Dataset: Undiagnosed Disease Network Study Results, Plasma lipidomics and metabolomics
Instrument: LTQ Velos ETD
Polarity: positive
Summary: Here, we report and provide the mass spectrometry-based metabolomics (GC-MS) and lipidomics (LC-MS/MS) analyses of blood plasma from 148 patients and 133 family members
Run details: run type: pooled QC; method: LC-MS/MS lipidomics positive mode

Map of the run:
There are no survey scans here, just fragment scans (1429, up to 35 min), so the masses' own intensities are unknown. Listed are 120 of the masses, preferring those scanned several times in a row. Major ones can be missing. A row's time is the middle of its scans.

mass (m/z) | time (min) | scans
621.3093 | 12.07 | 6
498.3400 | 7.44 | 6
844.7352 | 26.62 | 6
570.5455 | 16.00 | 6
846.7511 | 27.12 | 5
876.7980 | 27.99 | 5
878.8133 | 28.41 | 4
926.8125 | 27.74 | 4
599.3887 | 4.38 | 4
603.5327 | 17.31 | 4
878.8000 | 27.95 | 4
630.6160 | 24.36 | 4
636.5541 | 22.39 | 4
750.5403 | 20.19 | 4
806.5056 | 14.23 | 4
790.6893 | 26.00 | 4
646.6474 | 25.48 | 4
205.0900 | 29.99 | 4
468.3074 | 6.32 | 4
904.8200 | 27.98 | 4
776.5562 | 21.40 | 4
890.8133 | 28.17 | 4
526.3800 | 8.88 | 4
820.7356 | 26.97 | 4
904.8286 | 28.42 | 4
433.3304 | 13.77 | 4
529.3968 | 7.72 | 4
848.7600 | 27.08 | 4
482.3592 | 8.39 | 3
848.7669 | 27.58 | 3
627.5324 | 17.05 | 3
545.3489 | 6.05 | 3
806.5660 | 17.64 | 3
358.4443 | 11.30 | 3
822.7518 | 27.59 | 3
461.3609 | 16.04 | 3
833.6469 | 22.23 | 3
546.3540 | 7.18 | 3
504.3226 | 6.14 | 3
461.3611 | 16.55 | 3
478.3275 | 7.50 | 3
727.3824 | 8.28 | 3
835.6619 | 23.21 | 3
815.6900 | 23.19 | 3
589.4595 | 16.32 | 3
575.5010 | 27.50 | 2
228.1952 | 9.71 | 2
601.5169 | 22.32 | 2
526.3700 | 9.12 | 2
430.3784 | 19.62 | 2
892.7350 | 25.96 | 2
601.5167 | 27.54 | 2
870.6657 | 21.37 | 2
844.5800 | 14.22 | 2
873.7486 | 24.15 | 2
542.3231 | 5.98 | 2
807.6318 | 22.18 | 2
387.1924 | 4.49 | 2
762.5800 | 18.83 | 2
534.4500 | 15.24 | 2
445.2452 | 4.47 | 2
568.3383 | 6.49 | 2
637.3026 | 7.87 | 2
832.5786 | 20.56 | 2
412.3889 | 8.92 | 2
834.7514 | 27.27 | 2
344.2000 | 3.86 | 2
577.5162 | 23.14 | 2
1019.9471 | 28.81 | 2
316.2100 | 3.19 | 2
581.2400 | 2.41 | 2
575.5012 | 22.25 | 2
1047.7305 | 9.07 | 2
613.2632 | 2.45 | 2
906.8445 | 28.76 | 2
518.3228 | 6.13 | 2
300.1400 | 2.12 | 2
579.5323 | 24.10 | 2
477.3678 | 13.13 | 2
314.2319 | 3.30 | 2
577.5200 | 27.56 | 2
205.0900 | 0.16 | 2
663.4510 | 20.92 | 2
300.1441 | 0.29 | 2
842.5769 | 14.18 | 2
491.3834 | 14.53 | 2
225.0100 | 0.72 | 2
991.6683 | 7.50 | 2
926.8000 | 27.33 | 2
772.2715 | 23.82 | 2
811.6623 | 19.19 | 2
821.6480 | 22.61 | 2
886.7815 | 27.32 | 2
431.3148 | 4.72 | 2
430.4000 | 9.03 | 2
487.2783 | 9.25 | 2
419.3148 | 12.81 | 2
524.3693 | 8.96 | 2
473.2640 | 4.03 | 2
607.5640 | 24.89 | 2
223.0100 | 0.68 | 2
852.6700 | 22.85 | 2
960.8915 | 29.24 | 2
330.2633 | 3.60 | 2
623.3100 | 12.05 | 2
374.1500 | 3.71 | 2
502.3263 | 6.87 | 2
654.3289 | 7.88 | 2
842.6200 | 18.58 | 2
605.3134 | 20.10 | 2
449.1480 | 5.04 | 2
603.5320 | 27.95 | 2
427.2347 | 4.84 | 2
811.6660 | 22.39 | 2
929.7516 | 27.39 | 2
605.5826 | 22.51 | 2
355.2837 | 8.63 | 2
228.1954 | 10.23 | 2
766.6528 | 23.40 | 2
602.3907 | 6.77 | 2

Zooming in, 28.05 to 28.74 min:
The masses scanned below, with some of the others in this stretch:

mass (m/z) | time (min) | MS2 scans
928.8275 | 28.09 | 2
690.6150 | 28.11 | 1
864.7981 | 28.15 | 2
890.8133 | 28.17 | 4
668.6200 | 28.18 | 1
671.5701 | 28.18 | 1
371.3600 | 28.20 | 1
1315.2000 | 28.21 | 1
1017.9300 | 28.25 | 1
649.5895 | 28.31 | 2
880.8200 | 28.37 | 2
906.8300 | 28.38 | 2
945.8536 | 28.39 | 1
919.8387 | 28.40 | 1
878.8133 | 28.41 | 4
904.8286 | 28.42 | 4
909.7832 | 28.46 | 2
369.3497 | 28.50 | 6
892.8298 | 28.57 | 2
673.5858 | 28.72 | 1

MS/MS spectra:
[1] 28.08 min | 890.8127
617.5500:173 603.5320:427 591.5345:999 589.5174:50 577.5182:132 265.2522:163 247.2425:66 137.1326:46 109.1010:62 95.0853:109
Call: triacylglycerol; TG 53:2; C56H104O6; [M+NH4]+.
Peak assignments: 95.0853 C7H11+; 109.1010 C8H13+; 137.1326 C10H17+; 247.2425 C18H31+; 265.2522 C18H33O+; 577.5182 C37H69O4+; 589.5174 C38H69O4+; 591.5345 C38H71O4+; 603.5320 C39H71O4+; 617.5500 C40H73O4+

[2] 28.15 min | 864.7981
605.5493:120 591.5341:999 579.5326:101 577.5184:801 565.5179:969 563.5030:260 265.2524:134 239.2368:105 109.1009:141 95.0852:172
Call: [M+NH4]+ of TG 51:1, C54H102O6 (rule-based lipid annotation). Only the total of carbons and double bonds is known.
Peak assignments: 95.0852 C7H11+; 109.1009 C8H13+; 239.2368 C16H31O+; 265.2524 C18H33O+; 563.5030 C36H67O4+; 565.5179 C36H69O4+; 577.5184 C37H69O4+; 579.5326 C37H71O4+; 591.5341 C38H71O4+; 605.5493 C39H73O4+

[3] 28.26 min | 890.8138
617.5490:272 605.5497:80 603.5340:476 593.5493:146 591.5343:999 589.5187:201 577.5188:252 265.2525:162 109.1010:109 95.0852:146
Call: Level 3: TG 53:2 | C56H104O6 | [M+NH4]+.
Peak assignments: 95.0852 C7H11+; 109.1010 C8H13+; 265.2525 C18H33O+; 577.5188 C37H69O4+; 589.5187 C38H69O4+; 591.5343 C38H71O4+; 593.5493 C38H73O4+; 603.5340 C39H71O4+; 605.5497 C39H73O4+; 617.5490 C40H73O4+

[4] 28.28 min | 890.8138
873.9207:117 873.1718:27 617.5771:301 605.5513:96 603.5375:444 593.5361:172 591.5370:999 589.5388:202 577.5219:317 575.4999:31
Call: Composition C56H108NO6+; not identified further. Estimated probability 1.00. Class: Glycerolipids.
Peak assignments: 577.5219 C37H69O4+; 589.5388 C35H73O6+; 591.5370 C38H71O4+; 603.5375 C39H71O4+; 605.5513 C39H73O4+; 617.5771 C40H75NO3+•

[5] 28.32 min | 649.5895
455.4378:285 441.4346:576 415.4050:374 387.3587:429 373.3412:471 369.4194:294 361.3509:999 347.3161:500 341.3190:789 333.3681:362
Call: Ion formula probably C45H77O2+. This scan alone may not settle the call. Some main peaks are unassigned, so the spectrum may be mixed.

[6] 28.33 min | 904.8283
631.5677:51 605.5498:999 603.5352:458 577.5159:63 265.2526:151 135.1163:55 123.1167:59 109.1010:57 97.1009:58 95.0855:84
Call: [M+NH4]+ of TG 54:2, C57H106O6 (rule-based lipid annotation).
Peak assignments: 95.0855 C7H11+; 97.1009 C7H13+; 109.1010 C8H13+; 123.1167 C9H15+; 135.1163 C10H15+; 265.2526 C18H33O+; 577.5159 C37H69O4+; 603.5352 C39H71O4+; 605.5498 C39H73O4+; 631.5677 C41H75O4+

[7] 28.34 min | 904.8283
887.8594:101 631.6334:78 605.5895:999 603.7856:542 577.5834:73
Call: Ion C57H110NO6+, likely [M+NH4]+ of C57H106O6; structure open. Estimated probability 0.72.
Peak assignments: 605.5895 C40H77O3+

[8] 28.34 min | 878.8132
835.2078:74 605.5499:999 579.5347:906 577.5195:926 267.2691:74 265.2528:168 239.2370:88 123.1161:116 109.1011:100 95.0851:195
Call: [M+NH4]+ of TG 52:1, C55H104O6 (rule-based lipid annotation).
Peak assignments: 95.0851 C7H11+; 109.1011 C8H13+; 123.1161 C9H15+; 239.2370 C16H31O+; 265.2528 C18H33O+; 267.2691 C18H35O+; 577.5195 C37H69O4+; 579.5347 C37H71O4+; 605.5499 C39H73O4+

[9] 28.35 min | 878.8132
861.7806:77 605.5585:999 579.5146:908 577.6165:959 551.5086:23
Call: Ion formula probably C55H108NO6+. This scan alone may not settle the call.

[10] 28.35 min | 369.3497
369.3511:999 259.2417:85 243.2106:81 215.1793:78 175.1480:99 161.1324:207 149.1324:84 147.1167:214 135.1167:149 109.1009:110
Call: Composition C27H45+; not identified further. Estimated probability 1.00. Class: Steroids and steroid derivatives.
Peak assignments: 109.1009 C8H13+; 135.1167 C10H15+; 147.1167 C11H15+; 149.1324 C11H17+; 161.1324 C12H17+; 175.1480 C13H19+; 215.1793 C16H23+; 243.2106 C18H27+; 259.2417 C19H31+; 369.3511 C27H45+ (precursor)

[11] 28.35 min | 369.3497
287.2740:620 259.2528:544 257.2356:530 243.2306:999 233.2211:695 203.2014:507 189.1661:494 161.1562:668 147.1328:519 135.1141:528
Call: Ion formula probably C27H45+. This scan alone may not settle the call. Some main peaks are unassigned, so the spectrum may be mixed.

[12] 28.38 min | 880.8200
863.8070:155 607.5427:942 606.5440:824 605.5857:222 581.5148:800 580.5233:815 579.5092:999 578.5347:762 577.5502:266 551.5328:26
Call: Ion formula probably C55H108NO6+. What was isolated is the M+2 isotope of that ion.

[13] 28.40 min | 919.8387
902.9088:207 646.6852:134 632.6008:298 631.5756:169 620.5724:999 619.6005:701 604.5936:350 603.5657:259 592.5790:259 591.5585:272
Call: Composition C57H111N2O6+; not identified further. Another ion of the same compound would help confirm this. Estimated probability 0.95.
Peak assignments: 603.5657 C35H75N2O5+; 619.6005 C41H79O3+; 631.5756 C40H75N2O3+; 646.6852 C44H88NO+

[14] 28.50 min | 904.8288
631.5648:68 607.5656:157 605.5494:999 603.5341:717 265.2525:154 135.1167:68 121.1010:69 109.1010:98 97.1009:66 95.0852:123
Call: Level 3: TG 54:2 | C57H106O6 | [M+NH4]+.
Peak assignments: 95.0852 C7H11+; 97.1009 C7H13+; 109.1010 C8H13+; 121.1010 C9H13+; 135.1167 C10H15+; 265.2525 C18H33O+; 603.5341 C39H71O4+; 605.5494 C39H73O4+; 607.5656 C39H75O4+; 631.5648 C41H75O4+

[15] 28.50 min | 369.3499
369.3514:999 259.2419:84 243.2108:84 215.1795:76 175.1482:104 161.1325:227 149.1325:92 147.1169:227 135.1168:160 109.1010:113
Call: Composition C27H45+; not identified further. Estimated probability 1.00. Class: Steroids and steroid derivatives.
Peak assignments: 109.1010 C8H13+; 135.1168 C10H15+; 147.1169 C11H15+; 149.1325 C11H17+; 161.1325 C12H17+; 175.1482 C13H19+; 215.1795 C16H23+; 243.2108 C18H27+; 259.2419 C19H31+; 369.3514 C27H45+ (precursor)

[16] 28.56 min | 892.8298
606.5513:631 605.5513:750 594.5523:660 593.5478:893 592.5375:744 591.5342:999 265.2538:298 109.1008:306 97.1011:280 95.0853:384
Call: Lipid: TG 53:1 (C56H106O6, [M+NH4]+). Sum composition; the individual chains are not resolved.
Peak assignments: 95.0853 C7H11+; 97.1011 C7H13+; 109.1008 C8H13+; 265.2538 C18H33O+; 591.5342 C38H71O4+; 593.5478 C38H73O4+; 605.5513 C39H73O4+

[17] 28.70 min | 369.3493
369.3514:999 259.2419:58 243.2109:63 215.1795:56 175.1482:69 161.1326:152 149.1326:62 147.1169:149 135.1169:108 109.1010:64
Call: Composition C27H45+; not identified further. Estimated probability 1.00. Class: Steroids and steroid derivatives.
Peak assignments: 109.1010 C8H13+; 135.1169 C10H15+; 147.1169 C11H15+; 149.1326 C11H17+; 161.1326 C12H17+; 175.1482 C13H19+; 215.1795 C16H23+; 243.2109 C18H27+; 259.2419 C19H31+; 369.3514 C27H45+ (precursor)

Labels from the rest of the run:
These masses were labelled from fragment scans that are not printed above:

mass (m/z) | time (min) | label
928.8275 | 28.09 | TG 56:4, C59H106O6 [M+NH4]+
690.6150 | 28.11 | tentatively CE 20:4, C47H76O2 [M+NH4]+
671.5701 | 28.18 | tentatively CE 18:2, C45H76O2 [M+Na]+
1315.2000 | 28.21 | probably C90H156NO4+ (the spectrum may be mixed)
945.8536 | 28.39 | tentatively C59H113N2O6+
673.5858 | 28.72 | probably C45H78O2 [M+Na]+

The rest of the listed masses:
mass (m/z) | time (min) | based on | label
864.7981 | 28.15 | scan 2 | TG 51:1, C54H102O6 [M+NH4]+
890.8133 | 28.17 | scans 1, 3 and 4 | TG 53:2, C56H104O6 [M+NH4]+
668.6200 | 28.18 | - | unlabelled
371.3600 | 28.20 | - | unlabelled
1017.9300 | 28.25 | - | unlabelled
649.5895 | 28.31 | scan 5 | tentatively C45H77O2+ (the spectrum may be mixed)
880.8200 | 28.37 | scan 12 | perhaps an isotope peak of C55H108NO6+
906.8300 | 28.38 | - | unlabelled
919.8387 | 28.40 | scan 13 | probably C57H111N2O6+
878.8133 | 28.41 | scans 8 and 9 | TG 52:1, C55H104O6 [M+NH4]+
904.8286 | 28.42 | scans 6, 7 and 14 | TG 54:2, C57H106O6 [M+NH4]+
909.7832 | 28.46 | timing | probably [M+Na]+ of the molecule that gives 904.8286 (TG 54:2)
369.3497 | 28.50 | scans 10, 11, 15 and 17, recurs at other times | C27H45+ (perhaps background, or a peak's tail)
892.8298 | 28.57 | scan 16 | TG 53:1, C56H106O6 [M+NH4]+

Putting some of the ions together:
- At 28.42 min, 2 masses probably come from one molecule, TG 54:2 (C57H106O6): 904.8286 [M+NH4]+ and 909.7832 [M+Na]+.